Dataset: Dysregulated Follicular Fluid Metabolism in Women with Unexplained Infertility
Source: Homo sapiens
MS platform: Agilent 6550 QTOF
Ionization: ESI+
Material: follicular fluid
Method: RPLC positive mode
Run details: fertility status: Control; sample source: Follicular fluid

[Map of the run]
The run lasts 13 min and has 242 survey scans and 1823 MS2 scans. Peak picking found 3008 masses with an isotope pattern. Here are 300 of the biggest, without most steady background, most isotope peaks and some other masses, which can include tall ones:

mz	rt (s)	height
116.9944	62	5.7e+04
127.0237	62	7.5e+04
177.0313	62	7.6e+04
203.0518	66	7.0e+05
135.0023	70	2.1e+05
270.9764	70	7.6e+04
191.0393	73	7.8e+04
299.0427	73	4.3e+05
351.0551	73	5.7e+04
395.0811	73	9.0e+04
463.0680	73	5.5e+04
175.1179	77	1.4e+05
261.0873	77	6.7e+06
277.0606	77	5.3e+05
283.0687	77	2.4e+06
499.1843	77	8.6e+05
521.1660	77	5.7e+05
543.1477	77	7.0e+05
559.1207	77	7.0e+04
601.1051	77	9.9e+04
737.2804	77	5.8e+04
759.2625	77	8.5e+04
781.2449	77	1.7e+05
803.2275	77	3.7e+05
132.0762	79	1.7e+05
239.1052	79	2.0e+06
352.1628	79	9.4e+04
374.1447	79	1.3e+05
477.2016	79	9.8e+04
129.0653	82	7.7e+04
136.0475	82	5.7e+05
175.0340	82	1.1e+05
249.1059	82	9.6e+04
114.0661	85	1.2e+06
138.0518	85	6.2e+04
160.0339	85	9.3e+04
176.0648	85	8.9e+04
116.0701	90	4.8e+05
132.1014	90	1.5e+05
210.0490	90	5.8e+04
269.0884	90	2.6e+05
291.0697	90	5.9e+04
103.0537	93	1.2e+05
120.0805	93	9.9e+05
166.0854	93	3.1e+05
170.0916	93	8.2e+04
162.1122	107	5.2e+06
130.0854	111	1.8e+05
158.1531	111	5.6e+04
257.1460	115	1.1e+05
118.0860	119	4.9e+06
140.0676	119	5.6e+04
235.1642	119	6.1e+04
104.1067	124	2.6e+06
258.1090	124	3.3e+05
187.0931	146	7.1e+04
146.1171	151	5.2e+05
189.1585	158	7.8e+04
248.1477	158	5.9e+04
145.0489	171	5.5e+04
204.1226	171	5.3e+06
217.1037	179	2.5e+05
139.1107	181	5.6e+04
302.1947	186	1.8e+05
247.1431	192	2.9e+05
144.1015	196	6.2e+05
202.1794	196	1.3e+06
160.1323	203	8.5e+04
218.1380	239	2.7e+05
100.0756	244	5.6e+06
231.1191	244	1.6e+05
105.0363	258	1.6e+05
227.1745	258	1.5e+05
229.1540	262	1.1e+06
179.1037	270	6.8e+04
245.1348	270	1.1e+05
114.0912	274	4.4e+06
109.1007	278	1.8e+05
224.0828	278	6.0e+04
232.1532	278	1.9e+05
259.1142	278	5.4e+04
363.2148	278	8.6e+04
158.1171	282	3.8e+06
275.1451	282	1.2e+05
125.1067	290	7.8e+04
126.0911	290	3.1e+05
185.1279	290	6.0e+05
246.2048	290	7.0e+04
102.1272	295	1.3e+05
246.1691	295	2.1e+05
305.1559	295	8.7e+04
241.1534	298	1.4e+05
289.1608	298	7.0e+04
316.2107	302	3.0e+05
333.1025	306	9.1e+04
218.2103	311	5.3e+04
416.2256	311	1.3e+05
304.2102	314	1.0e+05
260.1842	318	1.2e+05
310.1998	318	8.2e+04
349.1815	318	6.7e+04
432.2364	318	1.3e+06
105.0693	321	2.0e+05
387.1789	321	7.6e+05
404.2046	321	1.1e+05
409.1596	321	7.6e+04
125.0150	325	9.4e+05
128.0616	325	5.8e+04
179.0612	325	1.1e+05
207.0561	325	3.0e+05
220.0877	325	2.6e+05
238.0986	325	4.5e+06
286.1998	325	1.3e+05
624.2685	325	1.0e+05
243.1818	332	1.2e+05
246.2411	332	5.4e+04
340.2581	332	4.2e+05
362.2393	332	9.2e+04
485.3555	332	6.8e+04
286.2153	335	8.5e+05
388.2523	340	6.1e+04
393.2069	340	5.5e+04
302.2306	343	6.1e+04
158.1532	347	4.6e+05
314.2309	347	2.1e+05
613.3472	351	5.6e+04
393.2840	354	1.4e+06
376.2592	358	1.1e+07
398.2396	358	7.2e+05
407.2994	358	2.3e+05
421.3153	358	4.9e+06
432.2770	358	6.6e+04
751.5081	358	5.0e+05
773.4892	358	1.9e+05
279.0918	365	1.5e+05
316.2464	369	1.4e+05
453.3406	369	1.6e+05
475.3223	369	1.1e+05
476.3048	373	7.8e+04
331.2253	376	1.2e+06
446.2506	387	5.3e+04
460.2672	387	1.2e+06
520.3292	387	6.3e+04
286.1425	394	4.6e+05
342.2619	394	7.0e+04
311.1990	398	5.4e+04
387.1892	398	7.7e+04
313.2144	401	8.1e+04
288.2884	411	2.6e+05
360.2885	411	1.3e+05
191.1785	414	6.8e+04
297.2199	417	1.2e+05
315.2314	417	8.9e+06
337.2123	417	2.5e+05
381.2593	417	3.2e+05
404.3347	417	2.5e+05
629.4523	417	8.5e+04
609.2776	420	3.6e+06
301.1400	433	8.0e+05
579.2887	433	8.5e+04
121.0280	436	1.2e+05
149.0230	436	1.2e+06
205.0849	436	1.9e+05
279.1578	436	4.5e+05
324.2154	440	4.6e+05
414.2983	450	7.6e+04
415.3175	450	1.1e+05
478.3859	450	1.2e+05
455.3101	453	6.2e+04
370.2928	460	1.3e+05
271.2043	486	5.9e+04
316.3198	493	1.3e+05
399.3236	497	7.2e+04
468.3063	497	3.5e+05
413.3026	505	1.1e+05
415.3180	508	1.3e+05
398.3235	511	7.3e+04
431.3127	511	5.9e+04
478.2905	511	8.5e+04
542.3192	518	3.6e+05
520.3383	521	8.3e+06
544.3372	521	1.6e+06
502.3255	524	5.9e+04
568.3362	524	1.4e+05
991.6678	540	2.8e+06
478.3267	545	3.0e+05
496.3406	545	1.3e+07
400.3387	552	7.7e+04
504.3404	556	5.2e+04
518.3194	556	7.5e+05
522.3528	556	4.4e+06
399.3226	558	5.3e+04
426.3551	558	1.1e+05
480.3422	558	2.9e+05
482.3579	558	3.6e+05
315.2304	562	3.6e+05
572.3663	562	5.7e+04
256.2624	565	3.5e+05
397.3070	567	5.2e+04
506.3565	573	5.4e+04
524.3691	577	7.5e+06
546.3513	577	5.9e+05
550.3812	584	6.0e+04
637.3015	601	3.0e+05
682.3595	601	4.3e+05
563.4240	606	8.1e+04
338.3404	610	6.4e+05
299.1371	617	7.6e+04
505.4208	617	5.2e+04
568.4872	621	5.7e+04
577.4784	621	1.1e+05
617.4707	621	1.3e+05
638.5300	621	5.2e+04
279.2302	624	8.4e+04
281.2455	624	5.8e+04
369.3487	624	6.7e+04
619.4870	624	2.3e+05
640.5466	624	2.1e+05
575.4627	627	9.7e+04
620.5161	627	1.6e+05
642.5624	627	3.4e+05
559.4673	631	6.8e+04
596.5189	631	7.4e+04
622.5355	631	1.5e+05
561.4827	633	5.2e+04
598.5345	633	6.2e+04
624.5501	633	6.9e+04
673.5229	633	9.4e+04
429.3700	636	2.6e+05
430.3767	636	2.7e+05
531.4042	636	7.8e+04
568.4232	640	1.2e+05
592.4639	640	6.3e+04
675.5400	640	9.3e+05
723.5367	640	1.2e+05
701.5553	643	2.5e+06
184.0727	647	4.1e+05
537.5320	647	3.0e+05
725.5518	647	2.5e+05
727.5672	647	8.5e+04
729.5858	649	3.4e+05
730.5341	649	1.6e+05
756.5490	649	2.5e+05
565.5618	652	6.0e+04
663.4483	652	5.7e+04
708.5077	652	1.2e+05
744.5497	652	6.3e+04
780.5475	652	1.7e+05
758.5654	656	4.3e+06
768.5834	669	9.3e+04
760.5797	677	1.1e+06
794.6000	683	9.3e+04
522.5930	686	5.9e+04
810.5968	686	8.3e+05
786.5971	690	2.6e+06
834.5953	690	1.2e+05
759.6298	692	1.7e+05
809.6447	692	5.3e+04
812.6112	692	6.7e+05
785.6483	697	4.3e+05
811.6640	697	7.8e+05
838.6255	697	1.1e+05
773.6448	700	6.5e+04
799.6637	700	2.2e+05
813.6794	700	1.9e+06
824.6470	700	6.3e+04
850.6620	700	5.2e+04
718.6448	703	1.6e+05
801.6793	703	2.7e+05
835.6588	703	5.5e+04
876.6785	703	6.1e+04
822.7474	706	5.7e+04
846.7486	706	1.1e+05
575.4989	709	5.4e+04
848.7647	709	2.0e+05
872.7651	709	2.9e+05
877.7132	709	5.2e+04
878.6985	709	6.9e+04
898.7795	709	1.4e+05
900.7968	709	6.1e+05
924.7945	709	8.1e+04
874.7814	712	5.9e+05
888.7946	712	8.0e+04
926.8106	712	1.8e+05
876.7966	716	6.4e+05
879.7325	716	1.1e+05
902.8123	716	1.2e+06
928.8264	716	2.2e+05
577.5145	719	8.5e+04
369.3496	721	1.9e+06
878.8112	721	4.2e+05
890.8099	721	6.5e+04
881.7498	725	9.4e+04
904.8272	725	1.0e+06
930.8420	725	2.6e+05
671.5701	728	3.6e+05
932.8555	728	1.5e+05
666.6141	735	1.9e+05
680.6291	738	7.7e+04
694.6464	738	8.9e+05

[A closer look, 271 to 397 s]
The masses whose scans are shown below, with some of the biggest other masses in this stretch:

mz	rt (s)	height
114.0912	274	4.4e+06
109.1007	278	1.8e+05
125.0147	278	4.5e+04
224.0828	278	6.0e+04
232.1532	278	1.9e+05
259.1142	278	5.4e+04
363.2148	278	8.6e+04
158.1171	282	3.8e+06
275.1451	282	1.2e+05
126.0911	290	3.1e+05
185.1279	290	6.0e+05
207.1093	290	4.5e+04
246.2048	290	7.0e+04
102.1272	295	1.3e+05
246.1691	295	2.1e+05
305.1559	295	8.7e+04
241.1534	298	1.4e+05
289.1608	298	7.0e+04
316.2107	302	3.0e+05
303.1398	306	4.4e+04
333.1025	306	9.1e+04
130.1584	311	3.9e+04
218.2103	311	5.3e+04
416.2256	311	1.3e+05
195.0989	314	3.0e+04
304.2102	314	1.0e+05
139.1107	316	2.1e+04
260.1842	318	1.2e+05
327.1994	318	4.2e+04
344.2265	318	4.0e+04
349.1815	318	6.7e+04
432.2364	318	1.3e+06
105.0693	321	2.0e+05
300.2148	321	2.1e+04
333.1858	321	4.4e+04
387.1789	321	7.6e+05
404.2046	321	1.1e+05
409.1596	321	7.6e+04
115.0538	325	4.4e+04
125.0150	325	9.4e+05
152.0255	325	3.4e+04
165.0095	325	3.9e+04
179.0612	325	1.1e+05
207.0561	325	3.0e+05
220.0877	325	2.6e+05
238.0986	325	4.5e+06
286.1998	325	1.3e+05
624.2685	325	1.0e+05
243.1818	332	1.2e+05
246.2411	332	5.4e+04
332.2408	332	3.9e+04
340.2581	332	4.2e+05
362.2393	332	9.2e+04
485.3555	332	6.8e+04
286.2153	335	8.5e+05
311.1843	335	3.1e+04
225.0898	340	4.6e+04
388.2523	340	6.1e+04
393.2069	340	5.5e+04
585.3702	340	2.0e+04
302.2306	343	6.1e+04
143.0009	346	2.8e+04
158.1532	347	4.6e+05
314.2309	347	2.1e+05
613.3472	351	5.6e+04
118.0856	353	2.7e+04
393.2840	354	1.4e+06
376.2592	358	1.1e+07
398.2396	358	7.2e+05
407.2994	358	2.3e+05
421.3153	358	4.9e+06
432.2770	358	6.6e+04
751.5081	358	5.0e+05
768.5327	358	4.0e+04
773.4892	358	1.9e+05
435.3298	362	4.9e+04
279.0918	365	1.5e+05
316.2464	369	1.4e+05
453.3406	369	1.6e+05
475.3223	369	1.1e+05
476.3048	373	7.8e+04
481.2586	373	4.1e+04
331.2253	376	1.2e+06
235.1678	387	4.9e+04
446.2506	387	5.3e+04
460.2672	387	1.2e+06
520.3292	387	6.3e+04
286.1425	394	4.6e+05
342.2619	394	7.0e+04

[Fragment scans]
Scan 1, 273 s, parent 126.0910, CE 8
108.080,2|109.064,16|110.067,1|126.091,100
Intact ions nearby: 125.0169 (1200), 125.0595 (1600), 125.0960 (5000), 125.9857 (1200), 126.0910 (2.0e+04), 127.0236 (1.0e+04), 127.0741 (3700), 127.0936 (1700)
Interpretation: The ion is C7H12NO+.
Peak formulas, by exact mass: m/z 108.080 C7H10N+ (H2O lost); m/z 109.064 C7H9O+ (NH3 lost); m/z 126.091 precursor

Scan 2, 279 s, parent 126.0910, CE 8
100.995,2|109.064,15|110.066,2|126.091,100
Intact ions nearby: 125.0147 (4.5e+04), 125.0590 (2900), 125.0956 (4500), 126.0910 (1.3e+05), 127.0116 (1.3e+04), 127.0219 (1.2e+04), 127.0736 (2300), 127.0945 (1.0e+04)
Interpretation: Tentative composition C7H12NO+.
Peak formulas, by exact mass: m/z 109.064 C7H9O+ (NH3 lost); m/z 126.091 precursor

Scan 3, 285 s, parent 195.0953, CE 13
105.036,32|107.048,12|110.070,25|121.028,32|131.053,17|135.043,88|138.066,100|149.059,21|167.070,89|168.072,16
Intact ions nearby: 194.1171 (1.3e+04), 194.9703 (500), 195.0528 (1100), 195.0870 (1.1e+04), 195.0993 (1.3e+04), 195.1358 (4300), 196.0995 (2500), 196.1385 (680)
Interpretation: No formula scored well. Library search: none.

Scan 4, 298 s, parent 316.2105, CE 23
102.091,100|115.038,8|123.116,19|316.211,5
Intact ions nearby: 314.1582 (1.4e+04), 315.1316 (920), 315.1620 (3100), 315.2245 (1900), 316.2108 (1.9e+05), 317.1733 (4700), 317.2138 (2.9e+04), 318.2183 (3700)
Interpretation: Ion C16H30NO5+, likely [M+H]+ of C16H29NO5; structure open.
Candidates for C16H29NO5 [M+H]+, with the chance of each: 11% COC(=O)CCC(=O)OCCN1C(C)(C)CC(O)CC1(C)C; 3% CC1(C)CC(OC(=O)CCCC(=O)O)CC(C)(C)N1CCO (in silico); 3% COC(=O)CCC(=O)OC1CC(C)(C)N(CCO)C(C)(C)C1 (in silico); 83% other
Peak formulas, by exact mass: m/z 102.091 C5H12NO+; m/z 115.038 C5H7O3+; m/z 123.116 C9H15+; m/z 316.211 precursor

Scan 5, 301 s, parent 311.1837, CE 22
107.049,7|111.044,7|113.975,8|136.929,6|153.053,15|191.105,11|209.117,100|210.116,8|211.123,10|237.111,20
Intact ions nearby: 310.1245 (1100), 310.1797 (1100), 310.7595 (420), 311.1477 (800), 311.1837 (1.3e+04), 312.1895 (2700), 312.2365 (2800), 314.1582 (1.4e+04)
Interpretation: Tentative composition C17H27O5+. The call may need more than this one scan.

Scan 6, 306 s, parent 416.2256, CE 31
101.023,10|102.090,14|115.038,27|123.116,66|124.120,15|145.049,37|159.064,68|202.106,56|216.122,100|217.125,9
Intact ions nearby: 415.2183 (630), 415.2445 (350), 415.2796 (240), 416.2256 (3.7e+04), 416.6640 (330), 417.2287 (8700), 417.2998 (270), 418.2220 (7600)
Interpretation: Ion C20H34NO8+, likely [M+H]+ of C20H33NO8; structure open.
Candidates for C20H33NO8 [M+H]+, with the chance of each: 17% COC(=O)CCC(=O)OCCN1C(C)(C)CC(OC(=O)CCC(=O)O)CC1(C)C (in silico); 83% other
Peak formulas, by exact mass: m/z 101.023 C4H5O3+; m/z 102.090 C5H12NO+; m/z 115.038 C5H7O3+; m/z 123.116 C9H15+; m/z 145.049 C6H9O4+; m/z 159.064 C7H11O4+; m/z 202.106 C9H16NO4+; m/z 216.122 C10H18NO4+

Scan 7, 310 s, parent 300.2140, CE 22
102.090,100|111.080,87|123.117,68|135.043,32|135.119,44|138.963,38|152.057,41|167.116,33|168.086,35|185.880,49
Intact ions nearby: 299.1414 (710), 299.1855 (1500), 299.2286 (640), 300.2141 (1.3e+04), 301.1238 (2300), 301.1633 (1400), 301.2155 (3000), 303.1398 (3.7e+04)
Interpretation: Small ions: 102.090 C5H12NO+. No formula scored well. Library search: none.

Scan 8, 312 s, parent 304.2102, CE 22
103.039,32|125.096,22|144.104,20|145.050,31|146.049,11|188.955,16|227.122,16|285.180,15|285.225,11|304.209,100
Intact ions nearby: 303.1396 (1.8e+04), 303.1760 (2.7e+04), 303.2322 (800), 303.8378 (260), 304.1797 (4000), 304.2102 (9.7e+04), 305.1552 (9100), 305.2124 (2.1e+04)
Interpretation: Small ions: 145.050 C7H5N4+, 103.039 C4H7O3+. No formula scored well. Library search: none.

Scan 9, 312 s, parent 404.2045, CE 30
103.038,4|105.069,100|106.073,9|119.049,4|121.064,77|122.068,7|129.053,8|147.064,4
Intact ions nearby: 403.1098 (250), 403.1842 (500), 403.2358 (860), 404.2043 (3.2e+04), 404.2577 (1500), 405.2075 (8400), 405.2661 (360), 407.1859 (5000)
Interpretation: Ion C22H30NO6+, likely [M+NH4]+ of C22H26O6; structure open.
Candidates for C22H26O6 [M+NH4]+, with the chance of each: 47% Cc1ccc(C2OC3COC(c4ccc(C)cc4)OC3C(C(O)CO)O2)cc1; 9% Cc1ccc(C2OCC(C(O)C(O)C3COC(c4ccc(C)cc4)O3)O2)cc1; 4% Cc1ccccc1C1OC2COC(c3ccccc3C)OC2C(C(O)CO)O1; 3% Cc1ccc(C2OCC(C3OC(c4ccc(C)cc4)OC3C(O)CO)O2)cc1; 37% other
Peak formulas, by exact mass: m/z 103.038 C4H7O3+; m/z 105.069 C8H9+; m/z 119.049 C8H7O+; m/z 121.064 C8H9O+; m/z 129.053 C6H9O3+; m/z 147.064 C6H11O4+

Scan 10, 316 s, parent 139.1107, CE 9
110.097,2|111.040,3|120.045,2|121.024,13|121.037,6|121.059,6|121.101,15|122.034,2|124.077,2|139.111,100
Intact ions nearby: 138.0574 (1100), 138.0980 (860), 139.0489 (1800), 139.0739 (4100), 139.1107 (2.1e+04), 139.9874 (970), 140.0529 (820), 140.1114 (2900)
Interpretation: Tentative composition C9H15O+.

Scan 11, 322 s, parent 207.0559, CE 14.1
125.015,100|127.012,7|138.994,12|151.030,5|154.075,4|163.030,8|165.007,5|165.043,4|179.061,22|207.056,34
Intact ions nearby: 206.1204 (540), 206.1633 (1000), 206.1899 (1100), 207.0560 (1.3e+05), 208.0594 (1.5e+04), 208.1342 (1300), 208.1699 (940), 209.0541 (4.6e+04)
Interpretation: The ion is C12H12ClO+. Possibly formed in the source.
Peak formulas, by exact mass: m/z 125.015 C7H6Cl+ (C5H6O lost); m/z 138.994 C7H4ClO+ (C5H8 lost); m/z 151.030 C9H8Cl+ (C3H4O lost); m/z 163.030 C10H8Cl+ (C2H4O lost); m/z 179.061 C11H12Cl+ (CO lost); m/z 207.056 precursor

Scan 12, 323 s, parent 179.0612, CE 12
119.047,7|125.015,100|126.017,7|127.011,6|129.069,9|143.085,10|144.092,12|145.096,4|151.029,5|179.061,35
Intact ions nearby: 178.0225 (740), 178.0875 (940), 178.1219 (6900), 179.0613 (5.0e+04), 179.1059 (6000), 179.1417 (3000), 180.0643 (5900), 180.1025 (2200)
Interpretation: Appears at about the same time as scan 11, whose fragments include this mass, so it may be a piece formed before the scan. From this scan alone: The ion is C11H12Cl+. Class: Benzene and substituted derivatives.
Peak formulas, by exact mass: m/z 125.015 C7H6Cl+ (C4H6 lost); m/z 129.069 C10H9+ (CH3Cl lost); m/z 143.085 C11H11+ (HCl lost); m/z 144.092 C11H12+•; m/z 151.029 C9H8Cl+ (C2H4 lost); m/z 179.061 precursor

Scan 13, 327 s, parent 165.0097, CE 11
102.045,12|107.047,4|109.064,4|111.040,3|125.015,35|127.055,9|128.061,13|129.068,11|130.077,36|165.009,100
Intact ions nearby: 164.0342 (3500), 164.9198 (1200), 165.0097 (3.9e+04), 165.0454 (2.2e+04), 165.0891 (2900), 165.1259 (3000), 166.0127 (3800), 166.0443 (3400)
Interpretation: No formula scored well. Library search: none.

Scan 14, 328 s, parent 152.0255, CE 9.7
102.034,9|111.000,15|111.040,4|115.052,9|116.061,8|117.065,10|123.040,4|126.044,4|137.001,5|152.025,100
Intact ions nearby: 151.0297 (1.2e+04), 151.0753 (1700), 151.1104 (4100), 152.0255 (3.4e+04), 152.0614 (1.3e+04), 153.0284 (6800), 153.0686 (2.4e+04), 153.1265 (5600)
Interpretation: No formula scored well. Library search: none.

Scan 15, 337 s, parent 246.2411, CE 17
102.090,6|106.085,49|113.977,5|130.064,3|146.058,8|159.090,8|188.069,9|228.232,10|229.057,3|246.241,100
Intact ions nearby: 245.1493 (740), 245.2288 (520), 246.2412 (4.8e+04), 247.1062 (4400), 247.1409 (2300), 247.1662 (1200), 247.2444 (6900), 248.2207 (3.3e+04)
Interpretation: Tentative composition C14H32NO2+.
Peak formulas, by exact mass: m/z 102.090 C5H12NO+; m/z 106.085 C4H12NO2+; m/z 228.232 C14H30NO+ (H2O lost); m/z 246.241 precursor

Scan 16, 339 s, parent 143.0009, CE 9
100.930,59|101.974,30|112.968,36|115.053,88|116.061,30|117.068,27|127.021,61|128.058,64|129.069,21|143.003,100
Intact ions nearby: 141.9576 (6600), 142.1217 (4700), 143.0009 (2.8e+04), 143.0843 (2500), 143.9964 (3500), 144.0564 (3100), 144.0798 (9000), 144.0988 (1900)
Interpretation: No formula scored well. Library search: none.

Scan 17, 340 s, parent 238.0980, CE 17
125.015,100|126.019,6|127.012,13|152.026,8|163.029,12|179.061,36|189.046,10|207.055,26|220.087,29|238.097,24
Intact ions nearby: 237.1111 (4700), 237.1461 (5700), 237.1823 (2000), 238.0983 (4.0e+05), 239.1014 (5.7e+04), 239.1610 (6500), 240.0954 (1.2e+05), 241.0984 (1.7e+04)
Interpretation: Likely Ketamine, CNC1(c2ccccc2Cl)CCCCC1=O (C13H16ClNO, [M+H]+). Class: Benzene and substituted derivatives.
Candidates for C13H16ClNO [M+H]+, with the chance of each: 74% Ketamine, CNC1(c2ccccc2Cl)CCCCC1=O; 26% other
Peak formulas, by exact mass: m/z 125.015 C7H6Cl+ chlorobenzyl; m/z 152.026 C8H7ClN+ (C5H10O lost); m/z 163.029 C10H8Cl+ (C3H9NO lost); m/z 179.061 C11H12Cl+ (C2H5NO lost); m/z 189.046 C12H10Cl+; m/z 207.055 C12H12ClO+ (CH5N lost); m/z 220.087 C13H15ClN+ (H2O lost); m/z 238.097 precursor

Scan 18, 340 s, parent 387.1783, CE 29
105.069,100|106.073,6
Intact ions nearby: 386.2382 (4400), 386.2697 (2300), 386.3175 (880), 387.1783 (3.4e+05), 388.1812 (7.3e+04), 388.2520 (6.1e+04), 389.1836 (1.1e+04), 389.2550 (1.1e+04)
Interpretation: This mass peaks at the same time as that of scan 9, and together they fit one molecule, C22H26O6, as [M+NH4]+ there and [M+H]+ here. [M+H]+ of C22H26O6; best candidate, uncertain: Cc1ccc(C2OC3COC(c4ccc(C)cc4)OC3C(C(O)CO)O2)cc1.
Candidates for C22H26O6 [M+H]+, with the chance of each: 51% Cc1ccc(C2OC3COC(c4ccc(C)cc4)OC3C(C(O)CO)O2)cc1; 5% Cc1ccc(C2OCC(C3OC(c4ccc(C)cc4)OC3C(O)CO)O2)cc1; 4% Cc1ccc(C2OCC(C(O)C(O)C3COC(c4ccc(C)cc4)O3)O2)cc1; 40% other
Peak formulas, by exact mass: m/z 105.069 C8H9+

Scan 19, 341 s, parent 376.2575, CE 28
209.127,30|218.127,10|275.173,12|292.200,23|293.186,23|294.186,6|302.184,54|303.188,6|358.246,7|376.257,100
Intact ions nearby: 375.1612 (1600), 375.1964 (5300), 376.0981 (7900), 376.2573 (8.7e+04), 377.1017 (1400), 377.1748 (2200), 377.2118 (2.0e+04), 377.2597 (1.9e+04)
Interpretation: [M+H]+ of C21H33N3O3; best candidate, uncertain: CC(C)(C)C(=O)Nc1cc(NC(=O)C(C)(C)C)cc(NC(=O)C(C)(C)C)c1. Class: Benzene and substituted derivatives.
Candidates for C21H33N3O3 [M+H]+, with the chance of each: 57% CC(C)(C)C(=O)Nc1cc(NC(=O)C(C)(C)C)cc(NC(=O)C(C)(C)C)c1; 43% other
Peak formulas, by exact mass: m/z 209.127 C11H17N2O2+; m/z 218.127 C12H16N3O+; m/z 275.173 C16H23N2O2+; m/z 292.200 C16H26N3O2+ (C5H8O lost); m/z 302.184 C17H24N3O2+ (C4H10O lost); m/z 358.246 C21H32N3O2+ (H2O lost); m/z 376.257 precursor

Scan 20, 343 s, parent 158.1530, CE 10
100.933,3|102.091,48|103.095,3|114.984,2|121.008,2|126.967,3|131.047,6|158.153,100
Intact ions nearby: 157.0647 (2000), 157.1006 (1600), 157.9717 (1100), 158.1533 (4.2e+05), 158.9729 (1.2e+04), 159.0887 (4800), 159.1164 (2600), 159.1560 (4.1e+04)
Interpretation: Ion C9H20NO+, likely [M+H]+ of C9H19NO; structure open. This scan alone may not settle the call.
Peak formulas, by exact mass: m/z 102.091 C5H12NO+ (C4H8 lost); m/z 158.153 precursor

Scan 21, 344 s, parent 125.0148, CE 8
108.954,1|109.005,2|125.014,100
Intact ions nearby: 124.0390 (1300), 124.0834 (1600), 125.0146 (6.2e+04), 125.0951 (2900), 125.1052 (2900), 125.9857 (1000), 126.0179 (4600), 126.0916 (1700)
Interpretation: Comes out with scan 17, whose fragments include this mass, so it may be a piece formed before the scan. From this scan alone: The ion is C7H6Cl+. Possibly formed in the source.

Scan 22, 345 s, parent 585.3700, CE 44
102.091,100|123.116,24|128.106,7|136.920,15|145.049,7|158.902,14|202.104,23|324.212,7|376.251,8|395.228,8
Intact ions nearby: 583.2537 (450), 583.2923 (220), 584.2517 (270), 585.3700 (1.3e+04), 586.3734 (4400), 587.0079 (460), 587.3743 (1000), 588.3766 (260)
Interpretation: Small ions: 145.049 C6H9O4+, 128.106 C7H14NO+, 123.116 C9H15+, 102.091 C5H12NO+. No formula scored well. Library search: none.

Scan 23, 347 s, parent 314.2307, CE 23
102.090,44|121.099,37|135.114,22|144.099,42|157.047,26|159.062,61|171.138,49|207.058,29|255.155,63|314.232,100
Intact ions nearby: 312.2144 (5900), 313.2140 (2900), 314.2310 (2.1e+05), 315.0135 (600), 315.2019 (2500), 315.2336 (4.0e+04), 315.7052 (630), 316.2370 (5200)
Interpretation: Tentative composition C17H32NO4+. The call may need more than this one scan. Some main peaks are unassigned, so the spectrum may be mixed.

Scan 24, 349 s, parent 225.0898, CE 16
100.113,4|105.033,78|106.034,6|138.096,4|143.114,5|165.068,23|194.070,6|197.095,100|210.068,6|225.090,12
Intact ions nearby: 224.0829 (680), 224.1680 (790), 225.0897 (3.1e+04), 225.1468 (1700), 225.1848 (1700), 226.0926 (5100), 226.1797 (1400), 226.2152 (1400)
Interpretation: Tentative composition C15H13O2+. The call may need more than this one scan.
Candidates for C15H14O3 [M+H-H2O]+, with the chance of each: 35% methyl 2-hydroxy-2,2-diphenylacetate, COC(=O)C(O)(c1ccccc1)c1ccccc1; 65% other
Peak formulas, by exact mass: m/z 105.033 C7H5O+; m/z 165.068 C13H9+ (C2H4O2 lost); m/z 197.095 C14H13O+ (CO lost); m/z 225.090 precursor

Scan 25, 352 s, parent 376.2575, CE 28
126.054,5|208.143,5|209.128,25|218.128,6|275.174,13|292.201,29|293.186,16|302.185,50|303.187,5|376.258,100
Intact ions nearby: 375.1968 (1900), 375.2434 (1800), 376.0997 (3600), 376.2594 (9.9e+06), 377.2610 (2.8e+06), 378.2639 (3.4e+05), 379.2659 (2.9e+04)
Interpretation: The ion is C21H34N3O3+. Class: Benzene and substituted derivatives.
Peak formulas, by exact mass: m/z 126.054 C6H8NO2+; m/z 208.143 C11H18N3O+; m/z 209.128 C11H17N2O2+; m/z 218.128 C12H16N3O+; m/z 275.174 C16H23N2O2+; m/z 292.201 C16H26N3O2+ (C5H8O lost); m/z 293.186 C19H23N3+•; m/z 302.185 C17H24N3O2+ (C4H10O lost); m/z 376.258 precursor

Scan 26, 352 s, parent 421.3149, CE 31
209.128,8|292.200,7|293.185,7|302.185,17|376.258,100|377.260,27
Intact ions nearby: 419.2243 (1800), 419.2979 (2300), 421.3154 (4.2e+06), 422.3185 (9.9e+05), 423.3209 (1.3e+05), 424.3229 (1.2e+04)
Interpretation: Mass differences fit C2H7N to 376.258. Candidate ion formulas, none certain: C23H41N4O3+ 0.64. If right, neutral C23H40N4O3, [M+H]+. Assuming C23H41N4O3+: fragment formulas: 376.258 C21H34N3O3+, 293.185 C16H25N2O3+, 292.200 C16H26N3O2+. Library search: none.

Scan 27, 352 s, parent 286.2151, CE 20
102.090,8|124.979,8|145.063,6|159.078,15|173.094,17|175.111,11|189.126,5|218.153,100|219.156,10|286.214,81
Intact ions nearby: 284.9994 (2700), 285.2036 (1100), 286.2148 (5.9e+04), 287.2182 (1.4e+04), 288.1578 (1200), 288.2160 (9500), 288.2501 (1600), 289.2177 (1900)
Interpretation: Mass differences fit C5H8 to 218.153. Candidate ion formulas, none certain: C19H28NO+ 0.76. If right, neutral C19H27NO, [M+H]+. Assuming C19H28NO+: fragment formulas: 218.153 C14H20NO+, 189.126 C13H17O+, 175.111 C12H15O+, 102.090 C5H12NO+. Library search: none.

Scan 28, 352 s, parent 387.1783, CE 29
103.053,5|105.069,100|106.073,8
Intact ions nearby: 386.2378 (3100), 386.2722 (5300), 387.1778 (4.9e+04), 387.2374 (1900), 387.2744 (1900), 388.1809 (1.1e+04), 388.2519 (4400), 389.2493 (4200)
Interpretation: This mass peaks at the same time as that of scan 9, and together they fit one molecule, C22H26O6, as [M+NH4]+ there and [M+H]+ here. So this ion is probably C22H27O6+.
Candidates for C22H26O6 [M+H]+, with the chance of each: 46% Cc1ccc(C2OC3COC(c4ccc(C)cc4)OC3C(C(O)CO)O2)cc1; 5% Cc1ccc(C2OCC(C3OC(c4ccc(C)cc4)OC3C(O)CO)O2)cc1; 3% Cc1ccc(C2OCC(C(O)C(O)C3COC(c4ccc(C)cc4)O3)O2)cc1; 46% other
Peak formulas, by exact mass: m/z 103.053 C8H7+; m/z 105.069 C8H9+

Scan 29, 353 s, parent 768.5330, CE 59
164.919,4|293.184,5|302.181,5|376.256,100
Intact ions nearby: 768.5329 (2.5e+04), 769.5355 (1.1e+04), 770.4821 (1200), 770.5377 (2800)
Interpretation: [2M+NH4]+ of C21H33N3O3; best candidate, uncertain: CC(C)(C)C(=O)Nc1cc(NC(=O)C(C)(C)C)cc(NC(=O)C(C)(C)C)c1. Class: Benzene and substituted derivatives. Another ion of the same compound would help confirm this.
Peak formulas, by exact mass: m/z 293.184 C16H25N2O3+

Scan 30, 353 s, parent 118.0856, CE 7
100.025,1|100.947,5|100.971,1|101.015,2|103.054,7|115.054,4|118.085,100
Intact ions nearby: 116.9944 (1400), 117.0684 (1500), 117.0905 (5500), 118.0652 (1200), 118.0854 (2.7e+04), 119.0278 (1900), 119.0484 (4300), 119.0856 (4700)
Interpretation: Tentative composition C5H12NO2+.

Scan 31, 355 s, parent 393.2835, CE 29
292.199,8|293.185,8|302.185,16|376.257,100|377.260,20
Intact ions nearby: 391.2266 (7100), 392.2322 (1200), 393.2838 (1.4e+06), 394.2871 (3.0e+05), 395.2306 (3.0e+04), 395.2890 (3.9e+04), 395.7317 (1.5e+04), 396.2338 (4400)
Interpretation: Elutes with scan 29, and the two masses fit one molecule, C21H33N3O3, as [2M+NH4]+ there and [M+NH4]+ here. [M+NH4]+ of C21H33N3O3; best candidate, uncertain: CC(C)(C)C(=O)Nc1cc(NC(=O)C(C)(C)C)cc(NC(=O)C(C)(C)C)c1.
Candidates for C21H33N3O3 [M+NH4]+, with the chance of each: 67% CC(C)(C)C(=O)Nc1cc(NC(=O)C(C)(C)C)cc(NC(=O)C(C)(C)C)c1; 5% N-[3,5-bis(2-methylbutanoylamino)phenyl]-2-methylbutanamide, CCC(C)C(=O)Nc1cc(NC(=O)C(C)CC)cc(NC(=O)C(C)CC)c1; 28% other
Peak formulas, by exact mass: m/z 293.185 C16H25N2O3+; m/z 376.257 C21H34N3O3+ (NH3 lost)

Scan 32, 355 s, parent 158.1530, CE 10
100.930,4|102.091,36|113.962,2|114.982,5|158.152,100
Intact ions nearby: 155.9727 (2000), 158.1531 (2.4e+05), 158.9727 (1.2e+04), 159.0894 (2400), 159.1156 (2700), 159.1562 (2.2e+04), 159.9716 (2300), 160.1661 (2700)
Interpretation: Ion C9H20NO+, likely [M+H]+ of C9H19NO; structure open.
Peak formulas, by exact mass: m/z 102.091 C5H12NO+ (C4H8 lost); m/z 158.152 precursor

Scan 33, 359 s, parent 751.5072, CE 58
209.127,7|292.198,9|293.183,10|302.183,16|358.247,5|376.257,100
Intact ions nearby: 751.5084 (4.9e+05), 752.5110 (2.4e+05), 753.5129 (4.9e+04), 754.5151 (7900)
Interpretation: Elutes with scan 29, and together they fit one molecule, C21H33N3O3, as [2M+NH4]+ there and [2M+H]+ here. So this ion is probably C42H67N6O6+.
Peak formulas, by exact mass: m/z 209.127 C11H17N2O2+; m/z 358.247 C21H32N3O2+; m/z 376.257 C21H34N3O3+

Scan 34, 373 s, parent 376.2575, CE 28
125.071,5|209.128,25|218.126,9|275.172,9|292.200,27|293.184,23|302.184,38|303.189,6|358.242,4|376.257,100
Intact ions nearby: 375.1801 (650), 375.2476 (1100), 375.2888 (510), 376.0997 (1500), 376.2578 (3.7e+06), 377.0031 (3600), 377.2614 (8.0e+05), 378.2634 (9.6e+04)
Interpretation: [M+H]+ of C21H33N3O3; best candidate, uncertain: CC(C)(C)C(=O)Nc1cc(NC(=O)C(C)(C)C)cc(NC(=O)C(C)(C)C)c1. Class: Benzene and substituted derivatives.
Candidates for C21H33N3O3 [M+H]+, with the chance of each: 58% CC(C)(C)C(=O)Nc1cc(NC(=O)C(C)(C)C)cc(NC(=O)C(C)(C)C)c1; 42% other
Peak formulas, by exact mass: m/z 125.071 C6H9N2O+; m/z 209.128 C11H17N2O2+; m/z 218.126 C12H16N3O+; m/z 292.200 C16H26N3O2+ (C5H8O lost); m/z 293.184 C16H25N2O3+ (C5H9N lost); m/z 302.184 C17H24N3O2+ (C4H10O lost); m/z 376.257 precursor

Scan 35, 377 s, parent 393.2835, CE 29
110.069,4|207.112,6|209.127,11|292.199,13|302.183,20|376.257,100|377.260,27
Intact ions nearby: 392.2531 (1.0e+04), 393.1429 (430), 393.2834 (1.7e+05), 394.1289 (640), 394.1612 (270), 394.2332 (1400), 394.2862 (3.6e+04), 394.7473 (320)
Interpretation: This mass peaks at the same time as that of scan 29, and the two masses fit one molecule, C21H33N3O3, as [2M+NH4]+ there and [M+NH4]+ here. [M+NH4]+ of C21H33N3O3; best candidate, uncertain: CC(C)(C)C(=O)Nc1cc(NC(=O)C(C)(C)C)cc(NC(=O)C(C)(C)C)c1. Class: Benzene and substituted derivatives.
Candidates for C21H33N3O3 [M+NH4]+, with the chance of each: 65% CC(C)(C)C(=O)Nc1cc(NC(=O)C(C)(C)C)cc(NC(=O)C(C)(C)C)c1; 5% N-[3,5-bis(2-methylbutanoylamino)phenyl]-2-methylbutanamide, CCC(C)C(=O)Nc1cc(NC(=O)C(C)CC)cc(NC(=O)C(C)CC)c1; 30% other
Peak formulas, by exact mass: m/z 207.112 C11H15N2O2+; m/z 209.127 C11H17N2O2+; m/z 376.257 C21H34N3O3+ (NH3 lost)

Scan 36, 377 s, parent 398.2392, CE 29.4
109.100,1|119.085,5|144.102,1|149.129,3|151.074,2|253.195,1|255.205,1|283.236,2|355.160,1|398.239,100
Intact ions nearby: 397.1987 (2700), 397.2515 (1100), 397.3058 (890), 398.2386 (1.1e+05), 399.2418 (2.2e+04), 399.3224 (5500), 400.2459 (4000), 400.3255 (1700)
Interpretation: This mass peaks at the same time as that of scan 19, and together they fit one molecule, C21H33N3O3, as [M+H]+ there and [M+Na]+ here. [M+Na]+ of C21H33N3O3; best candidate, uncertain: CC(C)(C)C(=O)Nc1cc(NC(=O)C(C)(C)C)cc(NC(=O)C(C)(C)C)c1. Class: Benzene and substituted derivatives. Another ion of the same compound would help confirm this.
Peak formulas, by exact mass: m/z 109.100 C8H13+; m/z 119.085 C9H11+; m/z 144.102 C7H14NO2+; m/z 151.074 C9H11O2+; m/z 255.205 C14H27N2O2+; m/z 283.236 C16H31N2O2+; m/z 398.239 precursor

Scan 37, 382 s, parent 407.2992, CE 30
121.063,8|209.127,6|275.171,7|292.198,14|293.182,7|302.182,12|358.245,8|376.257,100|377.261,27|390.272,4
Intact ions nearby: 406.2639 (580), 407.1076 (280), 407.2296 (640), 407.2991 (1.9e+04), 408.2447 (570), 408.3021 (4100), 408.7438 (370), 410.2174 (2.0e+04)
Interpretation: Mass differences fit CH5N to 376.257. Candidate ion formulas, none certain: C22H39N4O3+ 0.68. If right, neutral C22H38N4O3, [M+H]+. Assuming C22H39N4O3+: fragments: 390.272 C22H36N3O3+, 376.257 C21H34N3O3+, 209.127 C11H17N2O2+, 121.063 C8H9O+. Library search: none.

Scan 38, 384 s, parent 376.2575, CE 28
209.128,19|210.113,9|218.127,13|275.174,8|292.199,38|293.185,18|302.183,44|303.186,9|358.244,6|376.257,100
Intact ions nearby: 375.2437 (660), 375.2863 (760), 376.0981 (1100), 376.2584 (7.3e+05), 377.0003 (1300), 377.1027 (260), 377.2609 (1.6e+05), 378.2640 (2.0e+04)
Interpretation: The ion is C21H34N3O3+.

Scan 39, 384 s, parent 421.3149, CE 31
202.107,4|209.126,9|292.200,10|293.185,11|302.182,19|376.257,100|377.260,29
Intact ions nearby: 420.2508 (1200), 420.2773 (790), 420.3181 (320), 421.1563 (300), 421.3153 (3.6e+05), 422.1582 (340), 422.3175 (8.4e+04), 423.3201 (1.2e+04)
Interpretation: Mass differences fit C2H7N to 376.257. Candidate ion formulas, none certain: C23H41N4O3+ 0.31. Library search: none.

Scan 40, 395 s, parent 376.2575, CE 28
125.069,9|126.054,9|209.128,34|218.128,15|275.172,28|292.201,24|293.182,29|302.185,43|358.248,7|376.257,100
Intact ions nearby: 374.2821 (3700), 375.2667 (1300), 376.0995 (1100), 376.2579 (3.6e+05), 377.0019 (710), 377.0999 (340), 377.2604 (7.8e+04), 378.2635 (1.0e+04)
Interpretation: [M+H]+ of C21H33N3O3; best candidate, uncertain: CC(C)(C)C(=O)Nc1cc(NC(=O)C(C)(C)C)cc(NC(=O)C(C)(C)C)c1. Class: Benzene and substituted derivatives.
Candidates for C21H33N3O3 [M+H]+, with the chance of each: 56% CC(C)(C)C(=O)Nc1cc(NC(=O)C(C)(C)C)cc(NC(=O)C(C)(C)C)c1; 44% other
Peak formulas, by exact mass: m/z 126.054 C6H8NO2+; m/z 209.128 C11H17N2O2+; m/z 218.128 C12H16N3O+; m/z 292.201 C18H28O3+•; m/z 302.185 C17H24N3O2+ (C4H10O lost); m/z 376.257 precursor

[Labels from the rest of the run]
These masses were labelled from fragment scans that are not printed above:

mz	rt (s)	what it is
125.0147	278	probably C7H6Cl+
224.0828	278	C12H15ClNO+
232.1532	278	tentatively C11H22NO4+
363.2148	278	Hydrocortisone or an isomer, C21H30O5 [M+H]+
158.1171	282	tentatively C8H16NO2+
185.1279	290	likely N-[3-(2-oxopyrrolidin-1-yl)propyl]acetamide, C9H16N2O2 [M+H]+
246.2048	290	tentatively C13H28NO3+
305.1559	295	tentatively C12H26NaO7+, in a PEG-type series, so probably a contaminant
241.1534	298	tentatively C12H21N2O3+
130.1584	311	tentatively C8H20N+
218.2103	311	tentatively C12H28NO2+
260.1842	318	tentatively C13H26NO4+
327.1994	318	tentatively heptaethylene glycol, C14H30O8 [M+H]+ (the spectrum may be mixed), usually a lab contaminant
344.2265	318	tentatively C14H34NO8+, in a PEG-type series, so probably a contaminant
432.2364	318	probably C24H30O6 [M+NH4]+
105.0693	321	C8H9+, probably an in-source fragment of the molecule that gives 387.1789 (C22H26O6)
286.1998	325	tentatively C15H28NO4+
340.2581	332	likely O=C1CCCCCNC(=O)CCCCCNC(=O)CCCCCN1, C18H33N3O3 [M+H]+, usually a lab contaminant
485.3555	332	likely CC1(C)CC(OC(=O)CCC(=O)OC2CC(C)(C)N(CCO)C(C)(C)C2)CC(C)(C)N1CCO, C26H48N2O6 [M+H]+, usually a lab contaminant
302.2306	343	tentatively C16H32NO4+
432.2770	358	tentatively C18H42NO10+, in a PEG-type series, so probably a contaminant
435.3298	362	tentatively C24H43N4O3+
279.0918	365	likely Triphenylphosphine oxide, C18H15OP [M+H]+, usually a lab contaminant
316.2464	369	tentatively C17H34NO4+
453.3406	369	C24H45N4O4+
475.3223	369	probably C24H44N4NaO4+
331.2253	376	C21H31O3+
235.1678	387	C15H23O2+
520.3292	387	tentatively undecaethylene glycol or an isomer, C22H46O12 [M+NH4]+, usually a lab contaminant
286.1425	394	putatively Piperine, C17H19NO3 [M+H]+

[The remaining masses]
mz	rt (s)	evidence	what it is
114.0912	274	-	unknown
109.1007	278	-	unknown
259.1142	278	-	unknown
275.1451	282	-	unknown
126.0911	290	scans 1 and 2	C7H12NO+
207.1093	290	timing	probably [M+Na]+ of the molecule that gives 185.1279 (likely N-[3-(2-oxopyrrolidin-1-yl)propyl]acetamide)
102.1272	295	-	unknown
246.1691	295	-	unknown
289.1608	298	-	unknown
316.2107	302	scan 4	probably C16H29NO5 [M+H]+
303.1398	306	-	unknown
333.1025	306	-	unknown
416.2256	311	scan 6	probably C20H33NO8 [M+H]+
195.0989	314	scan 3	unknown
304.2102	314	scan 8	unknown
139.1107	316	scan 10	tentatively C9H15O+
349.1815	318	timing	probably [M+Na]+ of the molecule that gives 327.1994 (tentatively heptaethylene glycol), usually a lab contaminant
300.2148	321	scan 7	unknown
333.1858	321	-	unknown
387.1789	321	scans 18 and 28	tentatively Cc1ccc(C2OC3COC(c4ccc(C)cc4)OC3C(C(O)CO)O2)cc1, C22H26O6 [M+H]+
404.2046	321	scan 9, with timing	probably [M+NH4]+ of the molecule that gives 387.1789 (C22H26O6)
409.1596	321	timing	probably [M+Na]+ of the molecule that gives 387.1789 (C22H26O6)
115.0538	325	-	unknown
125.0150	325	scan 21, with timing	C7H6Cl+, probably an in-source fragment of the molecule that gives 238.0986 (likely Ketamine)
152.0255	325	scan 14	unknown
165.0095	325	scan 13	unknown
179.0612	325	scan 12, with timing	C11H12Cl+, probably an in-source fragment of the molecule that gives 238.0986 (likely Ketamine)
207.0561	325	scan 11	C12H12ClO+
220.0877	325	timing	probably [M+H-H2O]+ of the molecule that gives 238.0986 (likely Ketamine)
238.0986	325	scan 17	likely Ketamine, C13H16ClNO [M+H]+
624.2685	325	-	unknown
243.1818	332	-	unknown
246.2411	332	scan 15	tentatively C14H32NO2+
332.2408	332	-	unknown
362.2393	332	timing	probably [M+Na]+ of the molecule that gives 340.2581 (likely O=C1CCCCCNC(=O)CCCCCNC(=O)CCCCCN1), usually a lab contaminant
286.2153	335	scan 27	unknown
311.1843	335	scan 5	tentatively C17H27O5+
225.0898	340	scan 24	tentatively C15H13O2+
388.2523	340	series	likely a PEG-type polymer or detergent, in a series 44.026 Da apart in neutral mass
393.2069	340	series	likely a PEG-type polymer or detergent, in a series 44.026 Da apart in neutral mass
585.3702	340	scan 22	unknown
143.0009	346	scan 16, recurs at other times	unknown (perhaps background, or a peak's tail)
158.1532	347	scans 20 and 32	probably C9H19NO [M+H]+
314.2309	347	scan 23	tentatively C17H32NO4+ (the spectrum may be mixed)
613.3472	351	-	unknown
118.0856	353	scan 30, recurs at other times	tentatively C5H12NO2+ (perhaps background, or a peak's tail)
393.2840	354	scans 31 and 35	tentatively CC(C)(C)C(=O)Nc1cc(NC(=O)C(C)(C)C)cc(NC(=O)C(C)(C)C)c1, C21H33N3O3 [M+NH4]+, usually a lab contaminant
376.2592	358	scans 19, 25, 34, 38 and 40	tentatively CC(C)(C)C(=O)Nc1cc(NC(=O)C(C)(C)C)cc(NC(=O)C(C)(C)C)c1, C21H33N3O3 [M+H]+, usually a lab contaminant
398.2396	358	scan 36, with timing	probably [M+Na]+ of the molecule that gives 376.2592 (C21H33N3O3), usually a lab contaminant
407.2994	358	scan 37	unknown
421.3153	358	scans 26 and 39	unknown
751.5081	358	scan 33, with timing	probably [2M+H]+ of the molecule that gives 393.2840 (C21H33N3O3), usually a lab contaminant
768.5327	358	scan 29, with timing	probably [2M+NH4]+ of the molecule that gives 393.2840 (C21H33N3O3), usually a lab contaminant
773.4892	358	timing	probably [2M+Na]+ of the molecule that gives 393.2840 (C21H33N3O3), usually a lab contaminant
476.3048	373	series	likely a PEG-type polymer or detergent, in a series 44.026 Da apart in neutral mass
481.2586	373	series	likely a PEG-type polymer or detergent, in a series 44.026 Da apart in neutral mass
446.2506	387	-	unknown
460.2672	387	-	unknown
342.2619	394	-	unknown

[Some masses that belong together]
- At 290 s, 2 masses probably come from one molecule, likely N-[3-(2-oxopyrrolidin-1-yl)propyl]acetamide (C9H16N2O2): 185.1279 [M+H]+ and 207.1093 [M+Na]+.
- At 318 s, 2 masses probably come from one molecule, tentatively heptaethylene glycol (C14H30O8), usually a lab contaminant: 327.1994 [M+H]+ and 349.1815 [M+Na]+.
- At 321 s, 4 masses probably come from one molecule, tentatively Cc1ccc(C2OC3COC(c4ccc(C)cc4)OC3C(C(O)CO)O2)cc1 (C22H26O6): 387.1789 [M+H]+, 409.1596 [M+Na]+, 404.2046 [M+NH4]+ and 105.0693 fragment.
- At 325 s, 4 masses probably come from one molecule, likely Ketamine (C13H16ClNO): 238.0986 [M+H]+, 220.0877 [M+H-H2O]+, 125.0150 fragment and 179.0612 fragment.
- At 332 s, 2 masses probably come from one molecule, likely O=C1CCCCCNC(=O)CCCCCNC(=O)CCCCCN1 (C18H33N3O3), usually a lab contaminant: 340.2581 [M+H]+ and 362.2393 [M+Na]+.
- At 354 s, 4 masses probably come from one molecule, tentatively CC(C)(C)C(=O)Nc1cc(NC(=O)C(C)(C)C)cc(NC(=O)C(C)(C)C)c1 (C21H33N3O3), usually a lab contaminant: 393.2840 [M+NH4]+, 751.5081 [2M+H]+, 773.4892 [2M+Na]+ and 768.5327 [2M+NH4]+.
- At 358 s, 2 masses probably come from one molecule, tentatively CC(C)(C)C(=O)Nc1cc(NC(=O)C(C)(C)C)cc(NC(=O)C(C)(C)C)c1 (C21H33N3O3), usually a lab contaminant: 376.2592 [M+H]+ and 398.2396 [M+Na]+.